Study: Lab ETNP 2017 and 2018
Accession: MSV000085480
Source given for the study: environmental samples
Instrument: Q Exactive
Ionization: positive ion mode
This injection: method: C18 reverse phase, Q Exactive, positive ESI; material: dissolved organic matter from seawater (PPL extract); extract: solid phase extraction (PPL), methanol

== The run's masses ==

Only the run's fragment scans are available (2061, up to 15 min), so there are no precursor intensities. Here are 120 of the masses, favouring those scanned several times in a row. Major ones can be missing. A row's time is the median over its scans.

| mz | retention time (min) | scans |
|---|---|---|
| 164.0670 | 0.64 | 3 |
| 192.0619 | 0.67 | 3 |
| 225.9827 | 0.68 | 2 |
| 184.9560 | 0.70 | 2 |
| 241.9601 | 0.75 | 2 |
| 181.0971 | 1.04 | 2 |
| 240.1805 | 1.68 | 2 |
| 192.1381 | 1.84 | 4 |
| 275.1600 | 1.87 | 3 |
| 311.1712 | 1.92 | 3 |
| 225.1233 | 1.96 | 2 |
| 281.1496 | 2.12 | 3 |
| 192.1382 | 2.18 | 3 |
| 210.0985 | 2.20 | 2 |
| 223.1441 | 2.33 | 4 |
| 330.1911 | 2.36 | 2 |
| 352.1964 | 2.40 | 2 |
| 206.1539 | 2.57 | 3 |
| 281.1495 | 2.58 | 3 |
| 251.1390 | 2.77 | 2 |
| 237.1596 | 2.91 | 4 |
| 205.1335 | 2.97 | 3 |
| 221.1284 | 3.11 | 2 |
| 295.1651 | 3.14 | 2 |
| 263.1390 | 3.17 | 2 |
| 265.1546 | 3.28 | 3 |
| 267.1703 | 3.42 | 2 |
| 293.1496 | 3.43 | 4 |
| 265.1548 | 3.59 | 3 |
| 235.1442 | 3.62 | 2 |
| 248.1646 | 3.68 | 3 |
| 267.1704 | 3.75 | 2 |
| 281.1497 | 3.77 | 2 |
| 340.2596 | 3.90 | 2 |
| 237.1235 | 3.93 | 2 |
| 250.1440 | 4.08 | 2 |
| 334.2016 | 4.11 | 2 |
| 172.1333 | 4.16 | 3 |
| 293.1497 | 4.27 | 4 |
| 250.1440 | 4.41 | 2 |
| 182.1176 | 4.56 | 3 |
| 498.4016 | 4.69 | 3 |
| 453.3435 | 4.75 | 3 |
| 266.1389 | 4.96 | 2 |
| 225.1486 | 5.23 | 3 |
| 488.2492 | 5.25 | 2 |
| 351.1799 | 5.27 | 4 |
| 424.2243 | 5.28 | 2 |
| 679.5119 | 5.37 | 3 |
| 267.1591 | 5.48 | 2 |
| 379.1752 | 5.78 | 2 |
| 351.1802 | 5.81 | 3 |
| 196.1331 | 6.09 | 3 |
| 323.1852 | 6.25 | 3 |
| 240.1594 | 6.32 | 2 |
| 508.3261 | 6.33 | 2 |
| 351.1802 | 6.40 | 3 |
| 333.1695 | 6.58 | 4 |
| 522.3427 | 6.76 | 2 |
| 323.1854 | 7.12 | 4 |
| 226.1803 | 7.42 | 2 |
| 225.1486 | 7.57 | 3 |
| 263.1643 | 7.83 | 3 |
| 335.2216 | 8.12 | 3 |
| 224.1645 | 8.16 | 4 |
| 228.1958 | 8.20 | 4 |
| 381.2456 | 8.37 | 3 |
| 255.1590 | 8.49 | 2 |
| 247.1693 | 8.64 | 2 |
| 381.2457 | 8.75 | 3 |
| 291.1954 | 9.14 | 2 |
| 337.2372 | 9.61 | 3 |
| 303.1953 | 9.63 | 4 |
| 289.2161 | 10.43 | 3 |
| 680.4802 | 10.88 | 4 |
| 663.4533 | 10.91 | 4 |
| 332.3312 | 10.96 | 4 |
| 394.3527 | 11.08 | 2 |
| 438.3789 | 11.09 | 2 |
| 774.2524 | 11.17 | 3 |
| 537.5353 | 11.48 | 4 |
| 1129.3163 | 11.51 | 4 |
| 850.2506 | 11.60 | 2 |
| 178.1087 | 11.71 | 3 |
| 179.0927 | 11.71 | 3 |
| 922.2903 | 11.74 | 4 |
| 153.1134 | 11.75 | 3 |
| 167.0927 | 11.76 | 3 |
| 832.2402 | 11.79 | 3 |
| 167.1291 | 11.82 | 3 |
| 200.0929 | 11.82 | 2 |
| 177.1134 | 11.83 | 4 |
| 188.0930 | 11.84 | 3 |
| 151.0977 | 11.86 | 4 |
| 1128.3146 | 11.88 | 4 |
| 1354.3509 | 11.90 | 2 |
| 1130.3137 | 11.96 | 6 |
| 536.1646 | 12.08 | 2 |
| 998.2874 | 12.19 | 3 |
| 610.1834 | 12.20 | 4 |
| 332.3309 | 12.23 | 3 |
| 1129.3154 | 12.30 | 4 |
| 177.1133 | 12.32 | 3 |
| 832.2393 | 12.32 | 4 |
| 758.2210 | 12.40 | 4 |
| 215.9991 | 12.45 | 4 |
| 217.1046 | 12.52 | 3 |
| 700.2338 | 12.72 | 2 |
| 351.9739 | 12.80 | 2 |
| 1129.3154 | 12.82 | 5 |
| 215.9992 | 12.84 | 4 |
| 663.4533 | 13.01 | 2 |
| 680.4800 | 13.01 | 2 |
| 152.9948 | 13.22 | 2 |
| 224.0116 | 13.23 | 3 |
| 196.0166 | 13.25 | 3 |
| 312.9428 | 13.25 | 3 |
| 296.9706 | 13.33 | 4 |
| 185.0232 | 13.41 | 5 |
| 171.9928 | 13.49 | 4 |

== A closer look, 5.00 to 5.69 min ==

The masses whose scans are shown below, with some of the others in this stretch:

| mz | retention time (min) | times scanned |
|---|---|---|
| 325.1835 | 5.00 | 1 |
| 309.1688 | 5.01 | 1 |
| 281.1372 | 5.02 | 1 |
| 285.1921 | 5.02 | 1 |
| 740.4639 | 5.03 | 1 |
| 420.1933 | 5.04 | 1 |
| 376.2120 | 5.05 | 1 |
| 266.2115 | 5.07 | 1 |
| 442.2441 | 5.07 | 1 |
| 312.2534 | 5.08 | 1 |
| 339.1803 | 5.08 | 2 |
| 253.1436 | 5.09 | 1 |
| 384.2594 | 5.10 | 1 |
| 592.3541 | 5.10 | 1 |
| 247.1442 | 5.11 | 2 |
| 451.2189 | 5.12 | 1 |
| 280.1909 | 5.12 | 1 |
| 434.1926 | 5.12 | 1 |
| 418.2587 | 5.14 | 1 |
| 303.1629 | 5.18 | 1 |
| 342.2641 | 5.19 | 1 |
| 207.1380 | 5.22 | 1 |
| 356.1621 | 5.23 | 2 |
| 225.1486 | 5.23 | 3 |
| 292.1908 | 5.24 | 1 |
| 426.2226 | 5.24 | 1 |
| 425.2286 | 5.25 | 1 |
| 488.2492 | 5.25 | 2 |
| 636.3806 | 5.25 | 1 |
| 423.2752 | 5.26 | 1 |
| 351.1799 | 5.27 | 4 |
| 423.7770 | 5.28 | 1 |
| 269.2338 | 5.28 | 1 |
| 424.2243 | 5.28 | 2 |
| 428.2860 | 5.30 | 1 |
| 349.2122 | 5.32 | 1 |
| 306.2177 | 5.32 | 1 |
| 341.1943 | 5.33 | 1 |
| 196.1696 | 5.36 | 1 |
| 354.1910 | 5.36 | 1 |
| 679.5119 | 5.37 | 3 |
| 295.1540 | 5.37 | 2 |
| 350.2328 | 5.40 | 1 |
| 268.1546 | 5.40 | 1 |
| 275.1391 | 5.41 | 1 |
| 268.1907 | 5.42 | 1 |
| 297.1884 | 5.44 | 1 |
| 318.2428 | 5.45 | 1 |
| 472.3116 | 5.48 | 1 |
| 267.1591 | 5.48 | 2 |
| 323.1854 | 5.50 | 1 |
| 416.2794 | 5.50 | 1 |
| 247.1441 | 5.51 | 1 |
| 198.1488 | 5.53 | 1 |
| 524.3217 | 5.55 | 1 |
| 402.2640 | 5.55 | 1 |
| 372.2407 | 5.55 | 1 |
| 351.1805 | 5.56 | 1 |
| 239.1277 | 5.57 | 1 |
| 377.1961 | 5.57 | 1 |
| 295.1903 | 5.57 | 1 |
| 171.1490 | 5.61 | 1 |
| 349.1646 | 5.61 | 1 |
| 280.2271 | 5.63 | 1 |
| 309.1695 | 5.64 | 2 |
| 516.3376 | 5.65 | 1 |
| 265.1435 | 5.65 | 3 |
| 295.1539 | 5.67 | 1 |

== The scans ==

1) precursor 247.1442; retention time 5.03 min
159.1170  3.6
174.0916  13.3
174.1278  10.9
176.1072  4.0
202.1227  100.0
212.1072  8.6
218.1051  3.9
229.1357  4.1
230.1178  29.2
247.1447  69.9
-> The ion is C14H19N2O2+. (p = 1.00).
Fragment ions: 174.0916: C11H12NO+ (loss of C3H7NO) | 174.1278: C12H16N+ (loss of C2H3NO2) | 202.1227: C13H16NO+ (loss of CH3NO) | 212.1072: C14H14NO+ (loss of H2O + NH3) | 230.1178: C14H16NO2+ (loss of NH3) | 247.1447: C14H19N2O2+ (precursor)

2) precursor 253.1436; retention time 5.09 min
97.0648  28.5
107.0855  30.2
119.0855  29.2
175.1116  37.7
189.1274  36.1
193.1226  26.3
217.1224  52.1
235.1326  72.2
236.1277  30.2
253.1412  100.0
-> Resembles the [M+H-H2O]+ spectrum of Dihydroartemisinin (CC1CCC2C(C)C(O)OC3OC4(C)CCC1C32OO4, m/z 267.1591); the precursor differs by -CH2. Ion formula C14H21O4+. Treat the relationship as a lead only.
Fragment ions: 97.0648: C6H9O+ (loss of C8H12O3) | 107.0855: C8H11+ (loss of C6H10O4) | 119.0855: C9H11+ (loss of C5H10O4) | 175.1116: C12H15O+ (loss of C2H6O3) | 189.1274: C13H17O+ (loss of CH2O2 + H2O) | 193.1226: C12H17O2+ (loss of C2H4O2) | 217.1224: C14H17O2+ (loss of 2 H2O) | 235.1326: C14H19O3+ (loss of H2O) | 253.1412: C14H21O4+ (precursor)

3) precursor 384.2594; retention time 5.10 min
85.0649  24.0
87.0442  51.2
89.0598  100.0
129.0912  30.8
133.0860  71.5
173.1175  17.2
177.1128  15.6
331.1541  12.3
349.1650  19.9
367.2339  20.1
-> C17H38NO8+; most likely C17H34O8 as [M+NH4]+. No structure assigned. (p = 0.98).
Candidates for C17H34O8 [M+NH4]+, with the chance of each: C=CCOCCOCCOCCOCCOCCOCCOCCO (45%) | C=C(C)OCCOCCOCCOCCOCCOCCOCCO (3%) | none of these (52%)
Fragment ions: 85.0649: C5H9O+ | 87.0442: C4H7O2+ | 89.0598: C4H9O2+ | 129.0912: C7H13O2+ | 133.0860: C6H13O3+ | 173.1175: C9H17O3+ | 177.1128: C8H17O4+

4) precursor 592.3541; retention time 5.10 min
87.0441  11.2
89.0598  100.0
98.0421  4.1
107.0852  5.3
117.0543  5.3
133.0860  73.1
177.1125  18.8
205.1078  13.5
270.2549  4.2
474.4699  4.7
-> C25H54NO14+; most likely C25H50O14 as [M+NH4]+. No structure assigned. (p = 0.85). Class: Carboxylic acids and derivatives.
Candidates for C25H50O14 [M+NH4]+, with the chance of each: O=C(O)CCOCCOCCOCCOCCOCCOCCOCCOCCOCCOCCOCCO (13%) | O=COCCOCCOCCOCCOCCOCCOCCOCCOCCOCCOCCOCCO (in silico) (12%) | COC(=O)COCCOCCOCCOCCOCCOCCOCCOCCOCCOCCOCCO (9%) | none of these (66%)
Fragment ions: 87.0441: C4H7O2+ | 89.0598: C4H9O2+ | 107.0852: C8H11+ | 117.0543: C5H9O3+ | 133.0860: C6H13O3+ | 177.1125: C8H17O4+ | 205.1078: C9H17O5+

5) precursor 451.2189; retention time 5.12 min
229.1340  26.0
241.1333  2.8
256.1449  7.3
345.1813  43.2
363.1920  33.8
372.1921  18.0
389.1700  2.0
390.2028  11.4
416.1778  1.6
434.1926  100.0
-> Tentative composition C21H31N4O7+. (p = 0.55).
Fragment ions: 229.1340: C14H17N2O+ | 256.1449: C15H18N3O+ (loss of C6H13NO6) | 345.1813: C19H25N2O4+ (loss of C2H6N2O3) | 363.1920: C19H27N2O5+ (loss of C2H4N2O2) | 372.1921: C20H26N3O4+ (loss of CH5NO3) | 390.2028: C20H28N3O5+ (loss of CH3NO2) | 434.1926: C21H28N3O7+ (loss of NH3)

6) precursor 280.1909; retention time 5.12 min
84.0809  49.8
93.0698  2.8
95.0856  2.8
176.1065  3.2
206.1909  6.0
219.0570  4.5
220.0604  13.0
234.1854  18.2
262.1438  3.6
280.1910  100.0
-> The ion is C16H26NO3+. (p = 0.99).
Fragment ions: 84.0809: C5H10N+ (loss of C11H16O3) | 93.0698: C7H9+ (loss of C9H17NO3) | 95.0856: C7H11+ (loss of C9H15NO3) | 176.1065: C11H14NO+ (loss of C5H12O2) | 206.1909: C14H24N+ (loss of C2H2O3) | 234.1854: C15H24NO+ (loss of CH2O2) | 280.1910: C16H26NO3+ (precursor)

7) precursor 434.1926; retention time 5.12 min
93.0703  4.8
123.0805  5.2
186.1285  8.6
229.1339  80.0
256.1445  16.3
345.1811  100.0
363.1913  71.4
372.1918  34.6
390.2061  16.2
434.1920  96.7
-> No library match. Ranked ion formulas (unconfirmed): C21H28N3O7+, score 0.16. Fragments with one fitting formula: 123.0805 C8H11O+.

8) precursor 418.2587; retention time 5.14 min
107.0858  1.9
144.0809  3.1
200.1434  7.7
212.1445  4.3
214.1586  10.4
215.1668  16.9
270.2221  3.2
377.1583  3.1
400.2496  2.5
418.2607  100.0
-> C24H36NO5+; most likely C24H35NO5 as [M+H]+. No structure assigned. (p = 0.72).
Fragment ions: 107.0858: C8H11+ | 144.0809: C10H10N+ | 200.1434: C14H18N+ | 214.1586: C15H20N+ | 215.1668: C15H21N+• | 270.2221: C19H28N+ (loss of C5H8O5) | 418.2607: C24H36NO5+ (precursor)

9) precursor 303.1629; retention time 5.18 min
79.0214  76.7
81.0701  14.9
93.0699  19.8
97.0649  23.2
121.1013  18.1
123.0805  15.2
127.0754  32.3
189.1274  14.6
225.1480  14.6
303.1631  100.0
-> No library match. Ranked ion formulas (unconfirmed): C15H27O4S+, score 0.85. If right, neutral C15H26O4S, [M+H]+. If C15H27O4S+: assigned ions: 225.1480 C13H21O3+, 189.1274 C13H17O+, 127.0754 C7H11O2+, 123.0805 C8H11O+, 121.1013 C9H13+, 97.0649 C6H9O+, 93.0699 C7H9+, 81.0701 C6H9+, 79.0214 C2H7OS+.

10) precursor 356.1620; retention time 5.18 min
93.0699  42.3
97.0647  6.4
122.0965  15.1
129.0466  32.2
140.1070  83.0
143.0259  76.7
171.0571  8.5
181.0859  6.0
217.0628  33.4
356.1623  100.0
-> Likely calcium adduct ion: CaC15H28N2O5+. (p = 0.60)

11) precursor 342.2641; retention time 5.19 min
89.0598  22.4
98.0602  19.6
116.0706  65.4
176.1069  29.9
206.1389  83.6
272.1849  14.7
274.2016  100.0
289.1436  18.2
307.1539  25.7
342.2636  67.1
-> Tentative composition C19H36NO4+. (p = 0.79).
Fragment ions: 98.0602: C5H8NO+ | 116.0706: C5H10NO2+ | 176.1069: C11H14NO+ | 206.1389: C9H20NO4+ (loss of C10H16) | 272.1849: C14H26NO4+ (loss of C5H10) | 274.2016: C14H28NO4+ (loss of C5H8) | 342.2636: C19H36NO4+ (precursor)

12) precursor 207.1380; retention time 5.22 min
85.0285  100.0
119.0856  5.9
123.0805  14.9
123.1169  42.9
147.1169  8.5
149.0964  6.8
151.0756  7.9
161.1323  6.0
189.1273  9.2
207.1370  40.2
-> The ion is C13H19O2+. (p = 1.00).
Fragment ions: 85.0285: C4H5O2+ (loss of C9H14) | 119.0856: C9H11+ (loss of C4H8O2) | 123.0805: C8H11O+ (loss of C5H8O) | 123.1169: C9H15+ (loss of C4H4O2) | 147.1169: C11H15+ (loss of C2H4O2) | 149.0964: C10H13O+ (loss of C3H6O) | 151.0756: C9H11O2+ (loss of C4H8) | 161.1323: C12H17+ (loss of CH2O2) | 189.1273: C13H17O+ (loss of H2O) | 207.1370: C13H19O2+ (precursor)

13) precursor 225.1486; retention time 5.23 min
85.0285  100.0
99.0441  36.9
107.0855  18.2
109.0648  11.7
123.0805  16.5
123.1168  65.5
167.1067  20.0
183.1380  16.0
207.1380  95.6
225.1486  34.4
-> The ion is C13H21O3+. (p = 1.00).
Fragment ions: 85.0285: C4H5O2+ (loss of C9H16O) | 99.0441: C5H7O2+ (loss of C8H14O) | 107.0855: C8H11+ (loss of C5H10O3) | 109.0648: C7H9O+ (loss of C6H12O2) | 123.0805: C8H11O+ (loss of C5H10O2) | 123.1168: C9H15+ (loss of C4H6O3) | 167.1067: C10H15O2+ (loss of C3H6O) | 183.1380: C11H19O2+ (loss of C2H2O) | 207.1380: C13H19O2+ (loss of H2O) | 225.1486: C13H21O3+ (precursor)

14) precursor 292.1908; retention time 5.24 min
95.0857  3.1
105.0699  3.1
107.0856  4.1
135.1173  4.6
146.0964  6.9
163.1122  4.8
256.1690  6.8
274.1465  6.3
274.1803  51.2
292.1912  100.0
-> C17H26NO3+; most likely C17H25NO3 as [M+H]+. No structure assigned. (p = 0.88).
Fragment ions: 95.0857: C7H11+ (loss of C10H15NO3) | 105.0699: C8H9+ (loss of C9H17NO3) | 107.0856: C8H11+ (loss of C9H15NO3) | 135.1173: C10H15+ (loss of C7H11NO3) | 146.0964: C10H12N+ (loss of C7H14O3) | 163.1122: C11H15O+ (loss of C6H11NO2) | 256.1690: C17H22NO+ (loss of 2 H2O) | 274.1803: C17H24NO2+ (loss of H2O) | 292.1912: C17H26NO3+ (precursor)

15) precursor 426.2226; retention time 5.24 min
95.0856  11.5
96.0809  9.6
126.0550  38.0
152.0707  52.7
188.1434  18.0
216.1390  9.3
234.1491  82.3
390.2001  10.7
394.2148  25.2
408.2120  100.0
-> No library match. Ranked ion formulas (unconfirmed): C20H32N3O7+, score 0.33. Precursor loses H2O to 408.2120. Fragments with one fitting formula: 152.0707 C8H10NO2+, 126.0550 C6H8NO2+, 96.0809 C6H10N+, 95.0856 C7H11+.

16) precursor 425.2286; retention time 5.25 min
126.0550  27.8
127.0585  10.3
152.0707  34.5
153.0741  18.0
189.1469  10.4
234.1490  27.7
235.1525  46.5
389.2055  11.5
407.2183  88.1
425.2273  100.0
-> Tentative composition C23H35ClNO4+. What was isolated is the M+1 isotope of that ion.

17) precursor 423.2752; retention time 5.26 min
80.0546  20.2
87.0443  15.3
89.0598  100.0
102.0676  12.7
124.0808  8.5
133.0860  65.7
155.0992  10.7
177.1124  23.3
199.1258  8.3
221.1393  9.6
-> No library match. No confident formula. Fragments with one fitting formula: 133.0860 C6H13O3+, 89.0598 C4H9O2+, 87.0443 C4H7O2+. Commonly read as 133.0860 (polyethylene glycol unit), 89.0598 (polyethylene glycol unit), though other structures fit.

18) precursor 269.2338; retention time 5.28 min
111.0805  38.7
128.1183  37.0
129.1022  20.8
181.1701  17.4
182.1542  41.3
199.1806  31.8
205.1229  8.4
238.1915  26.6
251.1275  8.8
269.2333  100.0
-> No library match. Ranked ion formulas (unconfirmed): C14H29N4O+, score 0.25. Precursor loses CH5N to 238.1915. Fragments with one fitting formula: 129.1022 C6H13N2O+, 128.1183 C6H14N3+.

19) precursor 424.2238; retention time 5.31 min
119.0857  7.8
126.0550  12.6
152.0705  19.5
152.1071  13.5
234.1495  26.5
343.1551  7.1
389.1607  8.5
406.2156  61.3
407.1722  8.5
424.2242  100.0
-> C23H35ClNO4+; most likely C23H34ClNO4 as [M+H]+. No structure assigned. This scan alone may not settle the call. (p = 0.81).
Fragment ions: 119.0857: C9H11+ | 126.0550: C6H8NO2+ | 152.0705: C8H10NO2+ | 152.1071: C9H14NO+ | 234.1495: C14H20NO2+ (loss of C9H15ClO2) | 343.1551: C17H26ClNO4+• | 406.2156: C23H33ClNO3+ (loss of H2O) | 424.2242: C23H35ClNO4+ (precursor)

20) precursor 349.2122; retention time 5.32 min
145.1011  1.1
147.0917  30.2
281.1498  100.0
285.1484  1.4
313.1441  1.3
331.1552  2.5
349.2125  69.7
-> Tentative composition C19H29N2O4+. (p = 0.58).
Fragment ions: 147.0917: C9H11N2+ | 281.1498: C14H21N2O4+ (loss of C5H8) | 349.2125: C19H29N2O4+ (precursor)

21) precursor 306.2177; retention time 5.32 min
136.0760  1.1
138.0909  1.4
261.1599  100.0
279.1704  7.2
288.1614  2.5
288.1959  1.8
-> Tentative composition C17H28N3O2+. Another ion of the same compound would help confirm this. (p = 0.59).
Fragment ions: 261.1599: C15H21N2O2+ (loss of C2H7N)

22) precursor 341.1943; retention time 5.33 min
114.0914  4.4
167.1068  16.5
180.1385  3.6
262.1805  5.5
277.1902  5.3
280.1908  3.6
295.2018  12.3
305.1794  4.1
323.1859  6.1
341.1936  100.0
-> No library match. No confident formula. Fragments with one fitting formula: 167.1068 C10H15O2+, 114.0914 C6H12NO+.

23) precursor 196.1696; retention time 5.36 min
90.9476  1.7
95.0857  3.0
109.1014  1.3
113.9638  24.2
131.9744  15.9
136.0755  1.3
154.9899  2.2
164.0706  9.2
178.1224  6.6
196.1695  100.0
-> Tentative composition C12H22NO+. The call may need more than this one scan.

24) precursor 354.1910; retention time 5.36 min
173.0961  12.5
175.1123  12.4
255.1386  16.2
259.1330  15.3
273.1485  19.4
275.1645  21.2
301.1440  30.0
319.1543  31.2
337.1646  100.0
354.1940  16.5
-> The ion is C18H28NO6+. (p = 1.00).
Fragment ions: 173.0961: C12H13O+ (loss of C6H15NO5) | 175.1123: C12H15O+ (loss of C6H13NO5) | 255.1386: C17H19O2+ | 259.1330: C16H19O3+ | 273.1485: C17H21O3+ | 275.1645: C17H23O3+ (loss of CH5NO3) | 301.1440: C18H21O4+ (loss of 2 H2O + NH3) | 319.1543: C18H23O5+ (loss of H2O + NH3) | 337.1646: C18H25O6+ (loss of NH3) | 354.1940: C18H28NO6+ (precursor)

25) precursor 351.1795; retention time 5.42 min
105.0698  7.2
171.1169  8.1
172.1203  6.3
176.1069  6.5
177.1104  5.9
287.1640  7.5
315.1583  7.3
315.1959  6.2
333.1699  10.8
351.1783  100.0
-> C19H27O6+; most likely C19H26O6 as [M+H]+. No structure assigned. (p = 0.87).
Fragment ions: 105.0698: C8H9+ | 171.1169: C13H15+ (loss of C6H12O6) | 287.1640: C18H23O3+ (loss of CH2O2 + H2O) | 315.1583: C19H23O4+ (loss of 2 H2O) | 333.1699: C19H25O5+ (loss of H2O) | 351.1783: C19H27O6+ (precursor)

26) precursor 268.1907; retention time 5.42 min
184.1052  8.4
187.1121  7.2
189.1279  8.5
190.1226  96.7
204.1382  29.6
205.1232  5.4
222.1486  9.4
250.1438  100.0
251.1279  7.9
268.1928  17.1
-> Tentative composition C15H26NO3+. (p = 0.82).
Fragment ions: 187.1121: C13H15O+ | 189.1279: C13H17O+ | 190.1226: C12H16NO+ | 204.1382: C13H18NO+ | 205.1232: C13H17O2+ | 222.1486: C13H20NO2+ (loss of C2H6O) | 268.1928: C15H26NO3+ (precursor)

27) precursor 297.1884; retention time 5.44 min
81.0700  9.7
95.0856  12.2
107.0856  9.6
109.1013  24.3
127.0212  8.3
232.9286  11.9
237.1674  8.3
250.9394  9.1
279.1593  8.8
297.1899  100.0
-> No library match. No confident formula. Precursor loses C2H4O2 to 237.1674. Fragments with one fitting formula: 109.1013 C8H13+, 107.0856 C8H11+, 95.0856 C7H11+, 81.0700 C6H9+.

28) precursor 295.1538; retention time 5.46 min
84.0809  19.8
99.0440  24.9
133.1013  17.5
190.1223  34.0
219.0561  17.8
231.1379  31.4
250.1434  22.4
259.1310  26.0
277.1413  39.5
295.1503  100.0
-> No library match. No confident formula. Precursor loses CH2O2 + H2O to 231.1379, C6H10O5 to 133.1013. Fragments with one fitting formula: 133.1013 C10H13+, 99.0440 C5H7O2+, 84.0809 C5H10N+. Commonly read as 84.0809 (lysine or pipecolate immonium), though other structures fit.

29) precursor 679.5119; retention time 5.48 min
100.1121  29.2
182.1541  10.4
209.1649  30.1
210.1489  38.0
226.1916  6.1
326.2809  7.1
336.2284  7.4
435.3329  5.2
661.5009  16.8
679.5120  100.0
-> Tentatively O=C1CCCCC(=O)NCCCCCCNC(=O)CCCCC(=O)NCCCCCCNC(=O)CCCCC(=O)NCCCCCCN1 or a related isomer (C36H66N6O6, [M+H]+). (p = 0.51). Class: Lactams.
Candidates for C36H66N6O6 [M+H]+, with the chance of each: O=C1CCCCC(=O)NCCCCCCNC(=O)CCCCC(=O)NCCCCCCNC(=O)CCCCC(=O)NCCCCCCN1 (35%) | none of these (65%)
Fragment ions: 100.1121: C6H14N+ | 182.1541: C11H20NO+ | 209.1649: C12H21N2O+ | 210.1489: C12H20NO2+ | 226.1916: C12H24N3O+ | 326.2809: C18H36N3O2+ | 336.2284: C18H30N3O3+ | 435.3329: C24H43N4O3+ | 661.5009: C36H65N6O5+ (loss of H2O) | 679.5120: C36H67N6O6+ (precursor)

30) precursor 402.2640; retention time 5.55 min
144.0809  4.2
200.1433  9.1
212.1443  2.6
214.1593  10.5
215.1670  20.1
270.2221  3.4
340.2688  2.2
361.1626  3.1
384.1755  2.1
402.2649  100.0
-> C24H36NO4+; most likely C24H35NO4 as [M+H]+. No structure assigned. (p = 0.83).
Fragment ions: 144.0809: C10H10N+ | 200.1433: C14H18N+ | 212.1443: C15H18N+ (loss of C9H18O4) | 214.1593: C15H20N+ (loss of C9H16O4) | 215.1670: C15H21N+• | 270.2221: C19H28N+ (loss of C5H8O4) | 402.2649: C24H36NO4+ (precursor)

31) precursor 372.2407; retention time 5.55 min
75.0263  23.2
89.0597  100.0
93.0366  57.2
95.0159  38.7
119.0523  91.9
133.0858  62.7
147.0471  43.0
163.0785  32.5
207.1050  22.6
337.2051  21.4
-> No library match. No confident formula. Fragments with one fitting formula: 133.0858 C6H13O3+, 89.0597 C4H9O2+. Commonly read as 133.0858 (polyethylene glycol unit), 89.0597 (polyethylene glycol unit), though other structures fit.

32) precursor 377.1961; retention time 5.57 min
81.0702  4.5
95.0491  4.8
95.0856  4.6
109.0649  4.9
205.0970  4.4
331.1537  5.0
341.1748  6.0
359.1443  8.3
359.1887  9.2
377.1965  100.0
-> C21H29O6+; most likely C21H28O6 as [M+H]+. No structure assigned. (p = 0.81).
Fragment ions: 81.0702: C6H9+ | 95.0491: C6H7O+ | 95.0856: C7H11+ | 109.0649: C7H9O+ | 331.1537: C19H23O5+ (loss of C2H6O) | 341.1748: C21H25O4+ (loss of 2 H2O) | 377.1965: C21H29O6+ (precursor)

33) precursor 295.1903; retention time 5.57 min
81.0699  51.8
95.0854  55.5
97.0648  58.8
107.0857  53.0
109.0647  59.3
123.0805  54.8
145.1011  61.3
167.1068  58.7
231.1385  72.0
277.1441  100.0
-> The ion is C17H27O4+. (p = 1.00).
Fragment ions: 81.0699: C6H9+ | 95.0854: C7H11+ | 97.0648: C6H9O+ (loss of C11H18O3) | 107.0857: C8H11+ (loss of C9H16O4) | 109.0647: C7H9O+ (loss of C10H18O3) | 123.0805: C8H11O+ (loss of C9H16O3) | 145.1011: C11H13+ (loss of C6H14O4) | 167.1068: C10H15O2+ (loss of C7H12O2) | 231.1385: C15H19O2+

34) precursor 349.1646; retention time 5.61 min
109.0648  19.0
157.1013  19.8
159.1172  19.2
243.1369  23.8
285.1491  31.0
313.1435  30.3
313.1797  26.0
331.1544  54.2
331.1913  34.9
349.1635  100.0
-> C19H25O6+; most likely C19H24O6 as [M+H]+. No structure assigned. (p = 0.84).
Fragment ions: 109.0648: C7H9O+ | 157.1013: C12H13+ (loss of C7H12O6) | 159.1172: C12H15+ (loss of C7H10O6) | 285.1491: C18H21O3+ (loss of CH2O2 + H2O) | 313.1435: C19H21O4+ (loss of 2 H2O) | 331.1544: C19H23O5+ (loss of H2O) | 349.1635: C19H25O6+ (precursor)

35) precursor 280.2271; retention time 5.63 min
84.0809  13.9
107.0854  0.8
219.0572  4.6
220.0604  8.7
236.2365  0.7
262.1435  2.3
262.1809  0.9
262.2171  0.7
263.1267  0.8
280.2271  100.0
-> Tentative composition C17H30NO2+.

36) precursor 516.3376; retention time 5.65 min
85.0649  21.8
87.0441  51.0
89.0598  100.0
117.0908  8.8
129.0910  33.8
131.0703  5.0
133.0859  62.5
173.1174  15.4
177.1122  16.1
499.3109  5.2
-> Tentative composition C23H50NO11+. (p = 0.67).
Candidates for C23H46O11 [M+NH4]+, with the chance of each: C=CCOCCOCCOCCOCCOCCOCCOCCOCCOCCOCCO (15%) | C=C(C)OCCOCCOCCOCCOCCOCCOCCOCCOCCOCCO (in silico) (7%) | none of these (78%)
Fragment ions: 85.0649: C5H9O+ | 87.0441: C4H7O2+ | 89.0598: C4H9O2+ | 117.0908: C6H13O2+ | 129.0910: C7H13O2+ | 131.0703: C6H11O3+ | 133.0859: C6H13O3+ | 173.1174: C9H17O3+ | 177.1122: C8H17O4+ | 499.3109: C23H47O11+ (loss of NH3)

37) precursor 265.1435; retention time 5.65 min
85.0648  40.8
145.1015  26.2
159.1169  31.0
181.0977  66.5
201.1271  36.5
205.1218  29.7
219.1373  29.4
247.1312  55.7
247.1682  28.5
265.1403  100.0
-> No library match. No confident formula. Precursor loses CH2O2 to 219.1373, C2H4O2 to 205.1218, CH2O2 + H2O to 201.1271. Fragments with one fitting formula: 159.1169 C12H15+, 145.1015 C11H13+, 85.0648 C5H9O+.

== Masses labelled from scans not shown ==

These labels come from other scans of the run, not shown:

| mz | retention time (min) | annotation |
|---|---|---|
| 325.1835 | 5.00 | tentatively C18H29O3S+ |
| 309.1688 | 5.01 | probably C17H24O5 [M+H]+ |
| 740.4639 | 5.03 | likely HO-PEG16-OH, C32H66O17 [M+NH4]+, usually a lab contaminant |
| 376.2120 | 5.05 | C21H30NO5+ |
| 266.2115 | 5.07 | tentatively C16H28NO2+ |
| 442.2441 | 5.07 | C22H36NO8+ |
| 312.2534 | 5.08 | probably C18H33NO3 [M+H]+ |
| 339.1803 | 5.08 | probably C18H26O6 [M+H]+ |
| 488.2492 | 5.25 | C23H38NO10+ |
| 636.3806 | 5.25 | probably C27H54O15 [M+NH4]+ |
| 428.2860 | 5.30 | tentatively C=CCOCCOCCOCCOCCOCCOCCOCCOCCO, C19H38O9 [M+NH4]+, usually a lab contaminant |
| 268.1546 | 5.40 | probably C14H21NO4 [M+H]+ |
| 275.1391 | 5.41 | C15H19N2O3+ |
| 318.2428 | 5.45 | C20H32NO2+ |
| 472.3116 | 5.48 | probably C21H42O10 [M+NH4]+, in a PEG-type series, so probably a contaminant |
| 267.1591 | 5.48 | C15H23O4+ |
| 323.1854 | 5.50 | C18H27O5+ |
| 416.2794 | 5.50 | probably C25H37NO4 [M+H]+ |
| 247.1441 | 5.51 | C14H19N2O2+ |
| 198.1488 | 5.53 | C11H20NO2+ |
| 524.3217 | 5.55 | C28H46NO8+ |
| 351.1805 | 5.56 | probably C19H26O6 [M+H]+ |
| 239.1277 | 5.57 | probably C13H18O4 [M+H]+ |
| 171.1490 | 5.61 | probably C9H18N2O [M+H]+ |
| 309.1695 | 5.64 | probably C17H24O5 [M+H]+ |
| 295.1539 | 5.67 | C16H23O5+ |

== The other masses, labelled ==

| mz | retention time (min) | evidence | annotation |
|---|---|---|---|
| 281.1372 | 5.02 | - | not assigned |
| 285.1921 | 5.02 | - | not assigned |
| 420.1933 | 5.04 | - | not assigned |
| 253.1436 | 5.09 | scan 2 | C14H21O4+ |
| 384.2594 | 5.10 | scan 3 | probably C17H34O8 [M+NH4]+, in a PEG-type series, so probably a contaminant |
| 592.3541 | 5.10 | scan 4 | probably C25H50O14 [M+NH4]+ |
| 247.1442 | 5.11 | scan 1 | C14H19N2O2+ |
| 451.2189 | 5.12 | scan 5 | tentatively C21H31N4O7+ |
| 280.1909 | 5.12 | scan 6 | C16H26NO3+ |
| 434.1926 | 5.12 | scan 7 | not assigned |
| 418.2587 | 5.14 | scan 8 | probably C24H35NO5 [M+H]+ |
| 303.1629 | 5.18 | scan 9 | not assigned |
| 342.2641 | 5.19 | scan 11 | tentatively C19H36NO4+ |
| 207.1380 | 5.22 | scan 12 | C13H19O2+ |
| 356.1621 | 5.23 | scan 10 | probably a calcium adduct ion |
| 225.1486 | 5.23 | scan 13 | C13H21O3+ |
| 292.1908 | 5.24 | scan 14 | probably C17H25NO3 [M+H]+ |
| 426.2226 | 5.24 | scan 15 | not assigned |
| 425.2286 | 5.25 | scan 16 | perhaps an isotope peak of C23H35ClNO4+ |
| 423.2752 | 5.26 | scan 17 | not assigned |
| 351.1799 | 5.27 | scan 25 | probably C19H26O6 [M+H]+ |
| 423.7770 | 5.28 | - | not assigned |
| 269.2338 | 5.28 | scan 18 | not assigned |
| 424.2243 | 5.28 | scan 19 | probably C23H34ClNO4 [M+H]+ |
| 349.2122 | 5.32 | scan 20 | tentatively C19H29N2O4+ |
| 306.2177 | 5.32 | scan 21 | tentatively C17H28N3O2+ |
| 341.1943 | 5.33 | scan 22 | not assigned |
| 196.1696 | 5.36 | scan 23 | tentatively C12H22NO+ |
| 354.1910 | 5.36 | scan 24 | C18H28NO6+ |
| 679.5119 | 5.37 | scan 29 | tentatively O=C1CCCCC(=O)NCCCCCCNC(=O)CCCCC(=O)NCCCCCCNC(=O)CCCCC(=O)NCCCCCCN1 or an isomer, C36H66N6O6 [M+H]+, usually a lab contaminant |
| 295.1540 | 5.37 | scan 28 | not assigned |
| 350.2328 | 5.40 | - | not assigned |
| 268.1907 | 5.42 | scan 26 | tentatively C15H26NO3+ |
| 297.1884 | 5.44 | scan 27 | not assigned |
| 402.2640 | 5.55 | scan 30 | probably C24H35NO4 [M+H]+ |
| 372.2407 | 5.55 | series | probably a PEG-type polymer or detergent, one of a series 44.026 Da apart in neutral mass |
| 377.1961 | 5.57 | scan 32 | probably C21H28O6 [M+H]+ |
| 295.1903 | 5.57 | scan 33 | C17H27O4+ |
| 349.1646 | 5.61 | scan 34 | probably C19H24O6 [M+H]+ |
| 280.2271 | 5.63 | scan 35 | tentatively C17H30NO2+ |
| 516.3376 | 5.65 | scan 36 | tentatively C23H50NO11+, in a PEG-type series, so probably a contaminant |
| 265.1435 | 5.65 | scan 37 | not assigned |